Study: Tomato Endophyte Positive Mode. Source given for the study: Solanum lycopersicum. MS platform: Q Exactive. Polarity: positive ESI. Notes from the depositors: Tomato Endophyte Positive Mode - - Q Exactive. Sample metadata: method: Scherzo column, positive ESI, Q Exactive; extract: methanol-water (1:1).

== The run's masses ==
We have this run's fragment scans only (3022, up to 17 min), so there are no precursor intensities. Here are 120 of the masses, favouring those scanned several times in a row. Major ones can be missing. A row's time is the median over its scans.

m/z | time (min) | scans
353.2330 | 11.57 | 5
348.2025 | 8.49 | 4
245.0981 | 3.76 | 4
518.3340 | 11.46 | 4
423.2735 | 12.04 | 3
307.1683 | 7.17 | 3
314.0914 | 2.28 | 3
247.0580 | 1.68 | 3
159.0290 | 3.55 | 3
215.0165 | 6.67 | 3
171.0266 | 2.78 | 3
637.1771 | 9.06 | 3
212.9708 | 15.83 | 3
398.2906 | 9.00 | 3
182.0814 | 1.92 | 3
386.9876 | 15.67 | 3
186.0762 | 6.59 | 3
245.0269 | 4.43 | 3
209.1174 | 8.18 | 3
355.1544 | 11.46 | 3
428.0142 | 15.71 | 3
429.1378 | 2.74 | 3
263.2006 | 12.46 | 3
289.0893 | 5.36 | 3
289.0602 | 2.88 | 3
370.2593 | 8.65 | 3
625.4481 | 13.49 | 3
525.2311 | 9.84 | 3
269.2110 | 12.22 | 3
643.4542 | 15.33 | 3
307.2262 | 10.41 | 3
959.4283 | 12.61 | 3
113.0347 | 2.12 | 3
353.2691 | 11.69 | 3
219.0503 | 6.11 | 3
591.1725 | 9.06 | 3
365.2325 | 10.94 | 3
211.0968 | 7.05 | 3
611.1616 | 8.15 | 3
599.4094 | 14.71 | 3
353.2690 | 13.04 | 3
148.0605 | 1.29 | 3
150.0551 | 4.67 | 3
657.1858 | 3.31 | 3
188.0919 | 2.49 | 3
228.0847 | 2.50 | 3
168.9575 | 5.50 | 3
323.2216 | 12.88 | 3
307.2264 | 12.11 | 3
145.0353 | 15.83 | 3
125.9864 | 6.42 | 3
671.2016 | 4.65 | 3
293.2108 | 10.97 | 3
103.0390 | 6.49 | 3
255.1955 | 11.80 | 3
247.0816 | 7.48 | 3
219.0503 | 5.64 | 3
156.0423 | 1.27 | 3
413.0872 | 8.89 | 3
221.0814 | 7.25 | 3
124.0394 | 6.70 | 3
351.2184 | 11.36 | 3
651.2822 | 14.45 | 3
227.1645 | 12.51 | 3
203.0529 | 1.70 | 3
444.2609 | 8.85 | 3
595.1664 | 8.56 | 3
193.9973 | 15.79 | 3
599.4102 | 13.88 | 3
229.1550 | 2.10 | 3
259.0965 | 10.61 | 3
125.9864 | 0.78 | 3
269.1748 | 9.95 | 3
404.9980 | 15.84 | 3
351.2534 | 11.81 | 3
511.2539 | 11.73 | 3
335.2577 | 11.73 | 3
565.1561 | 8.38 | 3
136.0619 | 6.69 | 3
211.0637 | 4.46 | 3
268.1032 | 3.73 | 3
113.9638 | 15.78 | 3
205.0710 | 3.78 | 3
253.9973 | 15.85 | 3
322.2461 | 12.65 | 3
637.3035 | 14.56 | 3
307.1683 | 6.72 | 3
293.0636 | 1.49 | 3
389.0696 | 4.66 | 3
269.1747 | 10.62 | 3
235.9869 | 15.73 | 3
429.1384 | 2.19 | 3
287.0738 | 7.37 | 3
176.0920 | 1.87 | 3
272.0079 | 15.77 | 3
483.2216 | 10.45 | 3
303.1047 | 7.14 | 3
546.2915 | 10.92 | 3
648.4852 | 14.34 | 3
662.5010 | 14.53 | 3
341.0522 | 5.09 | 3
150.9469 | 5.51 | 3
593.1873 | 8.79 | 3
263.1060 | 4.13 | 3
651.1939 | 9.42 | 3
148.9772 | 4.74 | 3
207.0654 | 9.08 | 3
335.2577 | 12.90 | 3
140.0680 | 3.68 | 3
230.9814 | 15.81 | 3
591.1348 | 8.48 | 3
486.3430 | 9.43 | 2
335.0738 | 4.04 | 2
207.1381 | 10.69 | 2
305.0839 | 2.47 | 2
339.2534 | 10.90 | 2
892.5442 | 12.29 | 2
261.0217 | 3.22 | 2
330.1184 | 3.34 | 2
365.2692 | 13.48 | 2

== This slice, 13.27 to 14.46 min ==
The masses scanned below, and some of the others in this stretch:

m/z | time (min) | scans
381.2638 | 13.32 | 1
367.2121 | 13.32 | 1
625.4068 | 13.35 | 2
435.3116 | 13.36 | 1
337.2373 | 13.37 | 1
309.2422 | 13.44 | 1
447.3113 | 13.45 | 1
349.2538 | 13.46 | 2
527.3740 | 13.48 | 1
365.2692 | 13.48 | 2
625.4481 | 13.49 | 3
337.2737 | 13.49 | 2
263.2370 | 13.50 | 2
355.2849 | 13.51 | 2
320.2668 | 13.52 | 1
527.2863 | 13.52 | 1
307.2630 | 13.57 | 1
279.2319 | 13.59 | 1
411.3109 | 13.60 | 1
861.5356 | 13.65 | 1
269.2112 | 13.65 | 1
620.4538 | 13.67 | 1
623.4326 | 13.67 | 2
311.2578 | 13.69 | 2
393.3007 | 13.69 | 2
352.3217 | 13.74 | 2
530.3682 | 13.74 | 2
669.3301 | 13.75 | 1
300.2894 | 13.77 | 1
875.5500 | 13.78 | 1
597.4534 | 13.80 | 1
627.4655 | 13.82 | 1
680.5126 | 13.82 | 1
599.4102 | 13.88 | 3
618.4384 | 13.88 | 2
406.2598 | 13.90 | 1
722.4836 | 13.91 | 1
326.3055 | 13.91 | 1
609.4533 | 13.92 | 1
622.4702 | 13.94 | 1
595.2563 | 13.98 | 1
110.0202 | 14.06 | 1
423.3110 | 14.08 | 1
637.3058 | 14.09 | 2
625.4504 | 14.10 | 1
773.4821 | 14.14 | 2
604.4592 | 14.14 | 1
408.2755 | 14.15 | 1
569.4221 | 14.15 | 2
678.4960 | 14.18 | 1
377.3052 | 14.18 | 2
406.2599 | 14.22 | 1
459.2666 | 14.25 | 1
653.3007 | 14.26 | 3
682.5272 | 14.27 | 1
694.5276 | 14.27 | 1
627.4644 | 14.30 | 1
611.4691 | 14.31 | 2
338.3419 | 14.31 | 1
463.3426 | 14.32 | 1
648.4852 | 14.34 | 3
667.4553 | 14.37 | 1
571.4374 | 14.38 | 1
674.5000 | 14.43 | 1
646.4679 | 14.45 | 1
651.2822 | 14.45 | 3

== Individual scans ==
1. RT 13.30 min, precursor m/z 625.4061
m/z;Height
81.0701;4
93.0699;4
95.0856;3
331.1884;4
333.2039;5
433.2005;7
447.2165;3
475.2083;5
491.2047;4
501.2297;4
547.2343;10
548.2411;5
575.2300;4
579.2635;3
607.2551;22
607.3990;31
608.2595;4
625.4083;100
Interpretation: By mass alone: 95.0856 C7H11+, 93.0699 C7H9+, 81.0701 C6H9+.

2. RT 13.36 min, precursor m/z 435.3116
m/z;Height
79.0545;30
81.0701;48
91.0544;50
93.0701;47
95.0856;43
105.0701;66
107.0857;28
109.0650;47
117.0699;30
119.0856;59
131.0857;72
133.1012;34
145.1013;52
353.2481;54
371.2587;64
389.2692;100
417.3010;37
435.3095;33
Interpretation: Composition C26H43O5+; not identified further.
Fragment ions:
  79.0545 C6H7+
  81.0701 C6H9+
  91.0544 C7H7+
  93.0701 C7H9+
  95.0856 C7H11+
  105.0701 C8H9+
  107.0857 C8H11+
  109.0650 C7H9O+
  117.0699 C9H9+
  119.0856 C9H11+
  131.0857 C10H11+
  133.1012 C10H13+
  145.1013 C11H13+
  353.2481 C24H33O2+
  371.2587 C24H35O3+
  389.2692 C24H37O4+ (C2H6O lost)
  417.3010 C26H41O4+ (H2O lost)
  435.3095 C26H43O5+ (precursor)

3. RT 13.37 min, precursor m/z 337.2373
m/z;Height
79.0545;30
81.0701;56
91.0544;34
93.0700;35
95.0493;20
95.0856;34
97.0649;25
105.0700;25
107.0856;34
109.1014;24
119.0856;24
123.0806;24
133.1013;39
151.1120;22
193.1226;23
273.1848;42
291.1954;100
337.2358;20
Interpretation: Tentatively the lipid FA 18:4;O2 ethyl ester (C20H32O4, [M+H]+).
Fragment ions:
  79.0545 C6H7+
  81.0701 C6H9+
  91.0544 C7H7+
  93.0700 C7H9+
  95.0493 C6H7O+
  95.0856 C7H11+
  97.0649 C6H9O+
  105.0700 C8H9+
  107.0856 C8H11+
  109.1014 C8H13+
  119.0856 C9H11+
  123.0806 C8H11O+
  133.1013 C10H13+
  151.1120 C10H15O+ (C10H18O3 lost)
  193.1226 C12H17O2+ (C8H16O2 lost)
  273.1848 C18H25O2+
  291.1954 C18H27O3+ (C2H6O lost)
  337.2358 C20H33O4+ (precursor)

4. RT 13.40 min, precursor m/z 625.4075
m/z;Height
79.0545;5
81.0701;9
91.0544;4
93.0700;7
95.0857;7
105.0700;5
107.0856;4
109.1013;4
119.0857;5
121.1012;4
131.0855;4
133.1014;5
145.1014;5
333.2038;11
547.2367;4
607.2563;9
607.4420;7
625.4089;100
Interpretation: Ion formula probably C36H58NaO7+.
Fragment ions:
  79.0545 C6H7+
  81.0701 C6H9+
  91.0544 C7H7+
  93.0700 C7H9+
  95.0857 C7H11+
  105.0700 C8H9+
  107.0856 C8H11+
  109.1013 C8H13+
  119.0857 C9H11+
  121.1012 C9H13+
  131.0855 C10H11+
  133.1014 C10H13+
  145.1014 C11H13+
  333.2038 C18H30NaO4+
  625.4089 C36H58NaO7+ (precursor)

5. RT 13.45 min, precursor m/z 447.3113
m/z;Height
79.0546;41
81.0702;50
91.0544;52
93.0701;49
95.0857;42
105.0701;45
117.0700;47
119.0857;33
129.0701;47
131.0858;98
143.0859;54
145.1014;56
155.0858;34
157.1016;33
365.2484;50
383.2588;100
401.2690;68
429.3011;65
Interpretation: Composition C27H43O5+; not identified further.
Fragment ions:
  79.0546 C6H7+
  81.0702 C6H9+
  91.0544 C7H7+
  93.0701 C7H9+
  95.0857 C7H11+
  105.0701 C8H9+
  117.0700 C9H9+
  119.0857 C9H11+
  129.0701 C10H9+
  131.0858 C10H11+
  143.0859 C11H11+
  145.1014 C11H13+
  155.0858 C12H11+
  157.1016 C12H13+
  365.2484 C25H33O2+
  383.2588 C25H35O3+
  401.2690 C25H37O4+ (C2H6O lost)
  429.3011 C27H41O4+ (H2O lost)

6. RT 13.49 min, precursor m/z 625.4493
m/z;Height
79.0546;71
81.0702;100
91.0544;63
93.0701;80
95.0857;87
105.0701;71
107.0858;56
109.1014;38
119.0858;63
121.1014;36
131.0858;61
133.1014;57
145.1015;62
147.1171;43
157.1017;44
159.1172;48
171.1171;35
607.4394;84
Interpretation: Ion formula probably C39H61O6+.
Fragment ions:
  79.0546 C6H7+
  81.0702 C6H9+
  91.0544 C7H7+
  93.0701 C7H9+
  95.0857 C7H11+
  105.0701 C8H9+
  107.0858 C8H11+
  109.1014 C8H13+
  119.0858 C9H11+
  121.1014 C9H13+
  131.0858 C10H11+
  133.1014 C10H13+
  145.1015 C11H13+
  147.1171 C11H15+
  157.1017 C12H13+
  159.1172 C12H15+
  171.1171 C13H15+
  607.4394 C39H59O5+ (H2O lost)

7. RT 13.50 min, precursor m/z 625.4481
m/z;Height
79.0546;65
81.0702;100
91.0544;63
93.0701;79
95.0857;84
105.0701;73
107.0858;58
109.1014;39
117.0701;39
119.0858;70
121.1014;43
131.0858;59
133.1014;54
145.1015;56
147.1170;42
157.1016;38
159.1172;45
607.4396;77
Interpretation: Ion formula probably C39H61O6+.
Fragment ions:
  79.0546 C6H7+
  81.0702 C6H9+
  91.0544 C7H7+
  93.0701 C7H9+
  95.0857 C7H11+
  105.0701 C8H9+
  107.0858 C8H11+
  109.1014 C8H13+
  117.0701 C9H9+
  119.0858 C9H11+
  121.1014 C9H13+
  131.0858 C10H11+
  133.1014 C10H13+
  145.1015 C11H13+
  147.1170 C11H15+
  157.1016 C12H13+
  159.1172 C12H15+

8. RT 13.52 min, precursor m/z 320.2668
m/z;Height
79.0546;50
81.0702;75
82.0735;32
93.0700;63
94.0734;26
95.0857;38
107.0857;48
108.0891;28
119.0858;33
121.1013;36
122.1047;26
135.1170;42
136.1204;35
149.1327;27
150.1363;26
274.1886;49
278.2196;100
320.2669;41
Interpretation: Composition C21H35O2+; not identified further. The selected precursor is its M+1 isotope peak.

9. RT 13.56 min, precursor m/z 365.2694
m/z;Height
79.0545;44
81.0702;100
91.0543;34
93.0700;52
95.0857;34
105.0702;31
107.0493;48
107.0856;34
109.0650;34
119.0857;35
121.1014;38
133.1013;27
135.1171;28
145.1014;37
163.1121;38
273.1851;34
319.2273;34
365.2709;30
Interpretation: Ion C22H37O4+, likely [M+H]+ of C22H36O4; structure open.
Fragment ions:
  79.0545 C6H7+
  81.0702 C6H9+
  91.0543 C7H7+
  93.0700 C7H9+
  95.0857 C7H11+
  105.0702 C8H9+
  107.0493 C7H7O+
  107.0856 C8H11+
  109.0650 C7H9O+
  119.0857 C9H11+
  121.1014 C9H13+
  133.1013 C10H13+
  135.1171 C10H15+
  145.1014 C11H13+
  163.1121 C11H15O+
  319.2273 C20H31O3+ (C2H6O lost)
  365.2709 C22H37O4+ (precursor)

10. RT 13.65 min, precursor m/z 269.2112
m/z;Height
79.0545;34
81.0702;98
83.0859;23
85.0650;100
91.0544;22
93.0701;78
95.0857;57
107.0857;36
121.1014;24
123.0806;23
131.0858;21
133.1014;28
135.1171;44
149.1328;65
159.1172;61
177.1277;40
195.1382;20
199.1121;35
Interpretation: Ion formula probably C16H29O3+.
Fragment ions:
  79.0545 C6H7+ (C10H22O3 lost)
  81.0702 C6H9+ (C10H20O3 lost)
  83.0859 C6H11+ (C10H18O3 lost)
  85.0650 C5H9O+ (C11H20O2 lost)
  91.0544 C7H7+
  93.0701 C7H9+ (C9H20O3 lost)
  95.0857 C7H11+ (C9H18O3 lost)
  107.0857 C8H11+ (C8H18O3 lost)
  121.1014 C9H13+ (C7H16O3 lost)
  123.0806 C8H11O+ (C8H18O2 lost)
  131.0858 C10H11+
  133.1014 C10H13+
  135.1171 C10H15+ (C6H14O3 lost)
  149.1328 C11H17+ (C5H12O3 lost)
  195.1382 C12H19O2+ (C4H10O lost)

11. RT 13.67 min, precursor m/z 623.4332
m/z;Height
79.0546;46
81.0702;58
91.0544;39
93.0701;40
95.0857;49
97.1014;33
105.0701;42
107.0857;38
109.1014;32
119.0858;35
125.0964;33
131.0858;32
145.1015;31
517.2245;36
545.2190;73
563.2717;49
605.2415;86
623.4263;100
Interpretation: By mass alone: 145.1015 C11H13+, 131.0858 C10H11+, 125.0964 C8H13O+, 119.0858 C9H11+, 109.1014 C8H13+, 107.0857 C8H11+, 105.0701 C8H9+, 97.1014 C7H13+, 95.0857 C7H11+, 93.0701 C7H9+, 91.0544 C7H7+, 81.0702 C6H9+, 79.0546 C6H7+. Often a marker: 91.0544 (benzyl or tropylium); isomers are possible.

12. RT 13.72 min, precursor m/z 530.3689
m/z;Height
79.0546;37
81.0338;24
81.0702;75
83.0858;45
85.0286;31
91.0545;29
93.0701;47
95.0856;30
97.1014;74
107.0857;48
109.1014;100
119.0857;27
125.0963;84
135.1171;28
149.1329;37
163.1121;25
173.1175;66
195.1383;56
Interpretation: Ion formula probably C28H52NO8+.
Fragment ions:
  79.0546 C6H7+
  81.0338 C5H5O+
  81.0702 C6H9+
  83.0858 C6H11+
  85.0286 C4H5O2+
  91.0545 C7H7+
  93.0701 C7H9+
  95.0856 C7H11+
  97.1014 C7H13+
  107.0857 C8H11+
  109.1014 C8H13+
  119.0857 C9H11+
  125.0963 C8H13O+
  135.1171 C10H15+
  149.1329 C11H17+
  163.1121 C11H15O+
  173.1175 C9H17O3+
  195.1383 C12H19O2+

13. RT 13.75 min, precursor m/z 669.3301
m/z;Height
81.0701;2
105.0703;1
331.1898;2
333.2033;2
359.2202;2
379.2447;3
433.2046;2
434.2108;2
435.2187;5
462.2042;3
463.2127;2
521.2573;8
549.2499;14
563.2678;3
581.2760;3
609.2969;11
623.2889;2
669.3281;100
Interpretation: Candidate ion formulas, none certain: C41H46N2NaO5+, score 0.27. Mass differences fit C2H6O to 623.2889. By mass alone: 105.0703 C8H9+, 81.0701 C6H9+.

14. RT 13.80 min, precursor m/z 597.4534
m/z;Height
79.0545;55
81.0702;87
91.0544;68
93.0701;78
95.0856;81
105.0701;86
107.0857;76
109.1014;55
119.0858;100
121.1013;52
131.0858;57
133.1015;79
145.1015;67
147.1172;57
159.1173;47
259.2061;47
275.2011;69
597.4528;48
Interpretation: Candidate ion formulas, none certain: C38H61O5+, score 0.85. If right, neutral C38H60O5, [M+H]+. Under C38H61O5+: assigned ions: 275.2011 C18H27O2+, 259.2061 C18H27O+, 159.1173 C12H15+, 147.1172 C11H15+, 145.1015 C11H13+, 133.1015 C10H13+, 131.0858 C10H11+, 121.1013 C9H13+, 119.0858 C9H11+, 109.1014 C8H13+, 107.0857 C8H11+, 105.0701 C8H9+, 95.0856 C7H11+, 93.0701 C7H9+, 91.0544 C7H7+, 81.0702 C6H9+, 79.0545 C6H7+.

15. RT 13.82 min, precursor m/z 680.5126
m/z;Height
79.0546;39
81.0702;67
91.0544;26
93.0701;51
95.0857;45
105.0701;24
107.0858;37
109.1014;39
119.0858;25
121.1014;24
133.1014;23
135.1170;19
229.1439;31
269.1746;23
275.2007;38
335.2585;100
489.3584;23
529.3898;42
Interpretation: Ion formula probably C39H70NO8+.
Fragment ions:
  79.0546 C6H7+
  81.0702 C6H9+
  91.0544 C7H7+
  93.0701 C7H9+
  95.0857 C7H11+
  105.0701 C8H9+
  107.0858 C8H11+
  109.1014 C8H13+
  119.0858 C9H11+
  121.1014 C9H13+
  133.1014 C10H13+
  135.1170 C10H15+
  229.1439 C12H21O4+
  269.1746 C15H25O4+
  275.2007 C18H27O2+
  335.2585 C21H35O3+
  489.3584 C30H49O5+ (C9H21NO3 lost)

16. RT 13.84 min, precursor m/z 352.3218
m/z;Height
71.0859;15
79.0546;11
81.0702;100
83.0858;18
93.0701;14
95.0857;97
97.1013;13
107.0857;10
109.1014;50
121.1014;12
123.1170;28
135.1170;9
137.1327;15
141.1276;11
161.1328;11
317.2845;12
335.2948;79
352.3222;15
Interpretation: Tentatively the lipid FA 22:3 (C22H38O2, [M+NH4]+).
Fragment ions:
  71.0859 C5H11+
  79.0546 C6H7+
  81.0702 C6H9+
  83.0858 C6H11+
  93.0701 C7H9+
  95.0857 C7H11+
  97.1013 C7H13+
  107.0857 C8H11+
  109.1014 C8H13+
  121.1014 C9H13+
  123.1170 C9H15+
  135.1170 C10H15+
  137.1327 C10H17+
  141.1276 C9H17O+
  161.1328 C12H17+
  317.2845 C22H37O+ (H2O + NH3 lost)
  335.2948 C22H39O2+ (NH3 lost)
  352.3222 C22H42NO2+ (precursor)

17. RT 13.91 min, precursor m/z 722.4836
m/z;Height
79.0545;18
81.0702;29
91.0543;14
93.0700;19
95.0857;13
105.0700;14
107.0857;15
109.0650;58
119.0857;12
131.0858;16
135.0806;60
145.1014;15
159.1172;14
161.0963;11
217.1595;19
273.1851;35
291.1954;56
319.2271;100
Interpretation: Ion formula probably C40H68NO10+.
Fragment ions:
  79.0545 C6H7+
  81.0702 C6H9+
  91.0543 C7H7+
  93.0700 C7H9+
  95.0857 C7H11+
  105.0700 C8H9+
  107.0857 C8H11+
  109.0650 C7H9O+
  119.0857 C9H11+
  131.0858 C10H11+
  135.0806 C9H11O+
  145.1014 C11H13+
  159.1172 C12H15+
  161.0963 C11H13O+
  217.1595 C15H21O+
  273.1851 C18H25O2+
  291.1954 C18H27O3+
  319.2271 C20H31O3+

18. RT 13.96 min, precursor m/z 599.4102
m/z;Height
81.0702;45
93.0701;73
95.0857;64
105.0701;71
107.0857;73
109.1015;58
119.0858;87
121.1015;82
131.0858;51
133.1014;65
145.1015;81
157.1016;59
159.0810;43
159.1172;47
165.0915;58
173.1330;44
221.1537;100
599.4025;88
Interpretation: Candidate ion formulas, none certain: C40H55O4+, score 0.80. If right, neutral C40H54O4, [M+H]+. Under C40H55O4+: peaks explained: 221.1537 C14H21O2+, 173.1330 C13H17+, 165.0915 C10H13O2+, 159.1172 C12H15+, 159.0810 C11H11O+, 157.1016 C12H13+, 145.1015 C11H13+, 133.1014 C10H13+, 131.0858 C10H11+, 121.1015 C9H13+, 119.0858 C9H11+, 109.1015 C8H13+, 107.0857 C8H11+, 105.0701 C8H9+, 95.0857 C7H11+, 93.0701 C7H9+, 81.0702 C6H9+.

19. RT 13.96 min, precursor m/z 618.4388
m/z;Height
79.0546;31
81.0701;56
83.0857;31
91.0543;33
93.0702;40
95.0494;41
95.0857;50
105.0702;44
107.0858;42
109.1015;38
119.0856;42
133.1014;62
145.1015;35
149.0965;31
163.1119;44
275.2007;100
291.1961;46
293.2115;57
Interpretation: Ion C36H60NO7+, likely [M+NH4]+ of C36H56O7; structure open.
Fragment ions:
  79.0546 C6H7+
  81.0701 C6H9+
  83.0857 C6H11+
  91.0543 C7H7+
  93.0702 C7H9+
  95.0494 C6H7O+
  95.0857 C7H11+
  105.0702 C8H9+
  107.0858 C8H11+
  109.1015 C8H13+
  119.0856 C9H11+
  133.1014 C10H13+
  145.1015 C11H13+
  149.0965 C10H13O+
  163.1119 C11H15O+
  275.2007 C18H27O2+
  291.1961 C18H27O3+
  293.2115 C18H29O3+

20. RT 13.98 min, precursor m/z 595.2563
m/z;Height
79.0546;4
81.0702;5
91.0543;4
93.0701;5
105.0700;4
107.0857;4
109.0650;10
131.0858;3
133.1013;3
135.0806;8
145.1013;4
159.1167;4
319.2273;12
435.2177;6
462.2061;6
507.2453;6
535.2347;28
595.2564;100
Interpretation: Candidate ion formulas, none certain: C33H39O10+, score 0.20; C21H43N2O17+, score 0.15. Mass differences fit C2H4O2 to 535.2347. By mass alone: 159.1167 C12H15+, 145.1013 C11H13+, 135.0806 C9H11O+, 133.1013 C10H13+, 131.0858 C10H11+, 109.0650 C7H9O+, 107.0857 C8H11+, 105.0700 C8H9+, 93.0701 C7H9+, 91.0543 C7H7+, 81.0702 C6H9+, 79.0546 C6H7+.

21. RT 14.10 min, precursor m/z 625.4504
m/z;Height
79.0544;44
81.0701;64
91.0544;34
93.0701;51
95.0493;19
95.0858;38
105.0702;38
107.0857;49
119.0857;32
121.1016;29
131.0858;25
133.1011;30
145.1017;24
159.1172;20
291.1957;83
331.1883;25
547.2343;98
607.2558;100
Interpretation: Ion formula probably C39H61O6+.
Fragment ions:
  79.0544 C6H7+
  81.0701 C6H9+
  91.0544 C7H7+
  93.0701 C7H9+
  95.0493 C6H7O+
  95.0858 C7H11+
  105.0702 C8H9+
  107.0857 C8H11+
  119.0857 C9H11+
  121.1016 C9H13+
  131.0858 C10H11+
  133.1011 C10H13+
  145.1017 C11H13+
  159.1172 C12H15+
  291.1957 C18H27O3+

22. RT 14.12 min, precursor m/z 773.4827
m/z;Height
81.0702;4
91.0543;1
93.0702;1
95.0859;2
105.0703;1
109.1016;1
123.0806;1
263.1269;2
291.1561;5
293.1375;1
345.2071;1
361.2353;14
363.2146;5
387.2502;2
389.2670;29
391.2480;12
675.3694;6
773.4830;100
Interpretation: By mass alone: 95.0859 C7H11+, 81.0702 C6H9+.

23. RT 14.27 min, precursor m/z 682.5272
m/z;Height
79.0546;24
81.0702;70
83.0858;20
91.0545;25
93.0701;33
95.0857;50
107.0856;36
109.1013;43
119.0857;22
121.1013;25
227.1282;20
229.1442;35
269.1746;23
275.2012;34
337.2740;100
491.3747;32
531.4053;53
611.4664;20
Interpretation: Candidate ion formulas, none certain: C39H72NO8+, score 0.57. Under C39H72NO8+: assigned product ions: 611.4664 C39H63O5+, 491.3747 C30H51O5+, 337.2740 C21H37O3+, 275.2012 C18H27O2+, 269.1746 C15H25O4+, 229.1442 C12H21O4+, 227.1282 C12H19O4+, 121.1013 C9H13+, 119.0857 C9H11+, 109.1013 C8H13+, 107.0856 C8H11+, 95.0857 C7H11+, 93.0701 C7H9+, 91.0545 C7H7+, 83.0858 C6H11+, 81.0702 C6H9+, 79.0546 C6H7+.

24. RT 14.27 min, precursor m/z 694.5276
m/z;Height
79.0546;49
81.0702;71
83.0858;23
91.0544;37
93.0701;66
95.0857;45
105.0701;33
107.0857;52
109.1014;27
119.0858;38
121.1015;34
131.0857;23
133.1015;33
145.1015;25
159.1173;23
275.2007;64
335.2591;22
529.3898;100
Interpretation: Ion formula probably C40H72NO8+. A better scan would help confirm this.
Fragment ions:
  79.0546 C6H7+
  81.0702 C6H9+
  83.0858 C6H11+
  91.0544 C7H7+
  93.0701 C7H9+
  95.0857 C7H11+
  105.0701 C8H9+
  107.0857 C8H11+
  109.1014 C8H13+
  119.0858 C9H11+
  121.1015 C9H13+
  131.0857 C10H11+
  133.1015 C10H13+
  145.1015 C11H13+
  159.1173 C12H15+
  275.2007 C18H27O2+
  335.2591 C21H35O3+

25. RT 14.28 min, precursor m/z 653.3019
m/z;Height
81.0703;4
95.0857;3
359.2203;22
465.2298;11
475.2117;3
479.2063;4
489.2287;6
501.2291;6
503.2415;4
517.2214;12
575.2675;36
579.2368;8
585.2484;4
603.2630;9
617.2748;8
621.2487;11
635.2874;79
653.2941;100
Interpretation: Candidate ion formulas, none certain: C40H42N2NaO5+, score 0.58. If right, neutral C40H42N2O5, [M+Na]+. Under C40H42N2NaO5+: assigned product ions: 635.2874 C40H40N2NaO4+, 501.2291 C35H30N2Na+, 465.2298 C32H30N2Na+, 359.2203 C20H32NaO4+, 95.0857 C7H11+, 81.0703 C6H9+.

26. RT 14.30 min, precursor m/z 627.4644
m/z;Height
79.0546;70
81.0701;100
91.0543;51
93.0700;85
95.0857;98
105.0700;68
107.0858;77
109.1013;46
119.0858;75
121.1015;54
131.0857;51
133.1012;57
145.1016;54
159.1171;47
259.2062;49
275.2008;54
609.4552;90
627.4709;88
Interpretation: Mass differences fit H2O to 609.4552. By mass alone: 159.1171 C12H15+, 145.1016 C11H13+, 133.1012 C10H13+, 131.0857 C10H11+, 121.1015 C9H13+, 119.0858 C9H11+, 109.1013 C8H13+, 107.0858 C8H11+, 105.0700 C8H9+, 95.0857 C7H11+, 93.0700 C7H9+, 91.0543 C7H7+, 81.0701 C6H9+, 79.0546 C6H7+. Often a marker: 91.0543 (benzyl or tropylium); isomers are possible.

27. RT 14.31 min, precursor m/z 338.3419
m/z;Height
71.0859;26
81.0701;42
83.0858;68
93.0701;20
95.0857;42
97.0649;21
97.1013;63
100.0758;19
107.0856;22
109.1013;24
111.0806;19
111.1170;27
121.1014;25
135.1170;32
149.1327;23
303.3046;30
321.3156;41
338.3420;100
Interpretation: Ion C22H44NO+, likely [M+H]+ of C22H43NO; structure open. Likely class: Fatty Acyls.
Fragment ions:
  71.0859 C5H11+
  81.0701 C6H9+
  83.0858 C6H11+
  93.0701 C7H9+
  95.0857 C7H11+
  97.0649 C6H9O+
  97.1013 C7H13+
  100.0758 C5H10NO+
  107.0856 C8H11+
  109.1013 C8H13+
  111.0806 C7H11O+
  111.1170 C8H15+
  121.1014 C9H13+
  135.1170 C10H15+
  149.1327 C11H17+
  303.3046 C22H39+ (H2O + NH3 lost)
  321.3156 C22H41O+ (NH3 lost)
  338.3420 C22H44NO+ (precursor)

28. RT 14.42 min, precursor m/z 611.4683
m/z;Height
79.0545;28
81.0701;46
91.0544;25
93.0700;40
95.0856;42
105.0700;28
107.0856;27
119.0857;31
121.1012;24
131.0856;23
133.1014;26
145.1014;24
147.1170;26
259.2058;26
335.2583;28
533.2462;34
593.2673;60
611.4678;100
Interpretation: Composition C39H63O5+; not identified further.
Fragment ions:
  79.0545 C6H7+
  81.0701 C6H9+
  91.0544 C7H7+
  93.0700 C7H9+
  95.0856 C7H11+
  105.0700 C8H9+
  107.0856 C8H11+
  119.0857 C9H11+
  121.1012 C9H13+
  131.0856 C10H11+
  133.1014 C10H13+
  145.1014 C11H13+
  147.1170 C11H15+
  259.2058 C18H27O+
  335.2583 C21H35O3+
  611.4678 C39H63O5+ (precursor)

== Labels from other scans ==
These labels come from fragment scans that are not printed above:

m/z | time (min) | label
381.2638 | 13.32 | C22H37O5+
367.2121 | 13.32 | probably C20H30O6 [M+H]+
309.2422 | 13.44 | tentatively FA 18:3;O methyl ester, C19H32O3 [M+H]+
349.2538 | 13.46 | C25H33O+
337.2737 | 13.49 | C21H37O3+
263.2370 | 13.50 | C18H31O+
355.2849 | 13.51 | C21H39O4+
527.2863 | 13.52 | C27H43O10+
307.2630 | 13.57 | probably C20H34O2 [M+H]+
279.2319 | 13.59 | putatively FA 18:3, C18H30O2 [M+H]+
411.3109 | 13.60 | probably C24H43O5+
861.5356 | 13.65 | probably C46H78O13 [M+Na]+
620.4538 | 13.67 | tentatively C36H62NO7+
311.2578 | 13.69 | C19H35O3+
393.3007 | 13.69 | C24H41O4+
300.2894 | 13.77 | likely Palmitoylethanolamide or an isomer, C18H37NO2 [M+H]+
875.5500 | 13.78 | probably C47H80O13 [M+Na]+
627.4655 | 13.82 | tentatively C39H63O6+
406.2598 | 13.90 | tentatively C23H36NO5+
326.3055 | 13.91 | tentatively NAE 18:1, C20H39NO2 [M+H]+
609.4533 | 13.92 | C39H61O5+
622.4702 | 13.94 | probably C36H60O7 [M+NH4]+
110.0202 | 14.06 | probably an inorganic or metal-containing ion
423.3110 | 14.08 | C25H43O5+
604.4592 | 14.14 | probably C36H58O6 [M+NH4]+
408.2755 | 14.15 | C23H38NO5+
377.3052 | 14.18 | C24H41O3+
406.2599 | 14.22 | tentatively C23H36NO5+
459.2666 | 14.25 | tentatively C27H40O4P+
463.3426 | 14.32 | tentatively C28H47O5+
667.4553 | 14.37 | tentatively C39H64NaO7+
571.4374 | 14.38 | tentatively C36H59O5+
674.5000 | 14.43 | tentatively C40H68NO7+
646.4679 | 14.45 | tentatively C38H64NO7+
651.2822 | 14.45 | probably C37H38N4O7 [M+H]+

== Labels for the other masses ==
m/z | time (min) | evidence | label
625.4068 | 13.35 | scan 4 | tentatively C36H58NaO7+
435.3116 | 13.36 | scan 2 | C26H43O5+
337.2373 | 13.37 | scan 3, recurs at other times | tentatively FA 18:4;O2 ethyl ester, C20H32O4 [M+H]+ (perhaps background, or a peak's tail)
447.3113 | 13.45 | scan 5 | C27H43O5+
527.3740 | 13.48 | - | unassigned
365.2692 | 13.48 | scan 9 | probably C22H36O4 [M+H]+
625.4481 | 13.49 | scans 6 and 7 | tentatively C39H61O6+
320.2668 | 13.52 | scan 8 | perhaps an isotope peak of C21H35O2+
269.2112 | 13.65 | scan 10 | tentatively C16H29O3+
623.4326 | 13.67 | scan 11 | unassigned
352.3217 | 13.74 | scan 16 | tentatively FA 22:3, C22H38O2 [M+NH4]+
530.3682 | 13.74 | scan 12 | tentatively C28H52NO8+
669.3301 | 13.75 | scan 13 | unassigned
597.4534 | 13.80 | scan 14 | unassigned
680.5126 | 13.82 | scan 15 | tentatively C39H70NO8+
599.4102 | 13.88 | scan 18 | unassigned
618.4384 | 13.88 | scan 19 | probably C36H56O7 [M+NH4]+
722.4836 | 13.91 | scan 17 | tentatively C40H68NO10+
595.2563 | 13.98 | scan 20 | unassigned
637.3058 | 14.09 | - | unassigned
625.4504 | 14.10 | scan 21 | tentatively C39H61O6+
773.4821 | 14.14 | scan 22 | unassigned
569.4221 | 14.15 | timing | probably [M+H-H2O]+ of the molecule that gives 604.4592 (C36H58O6)
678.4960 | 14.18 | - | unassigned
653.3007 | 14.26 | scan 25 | unassigned
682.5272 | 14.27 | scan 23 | unassigned
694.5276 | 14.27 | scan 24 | tentatively C40H72NO8+
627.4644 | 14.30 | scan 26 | unassigned
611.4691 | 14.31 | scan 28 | C39H63O5+
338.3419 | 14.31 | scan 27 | probably C22H43NO [M+H]+
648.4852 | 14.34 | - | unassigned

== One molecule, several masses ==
- At 14.14 min, 2 masses probably come from one molecule, C36H58O6: 604.4592 [M+NH4]+ and 569.4221 [M+H-H2O]+.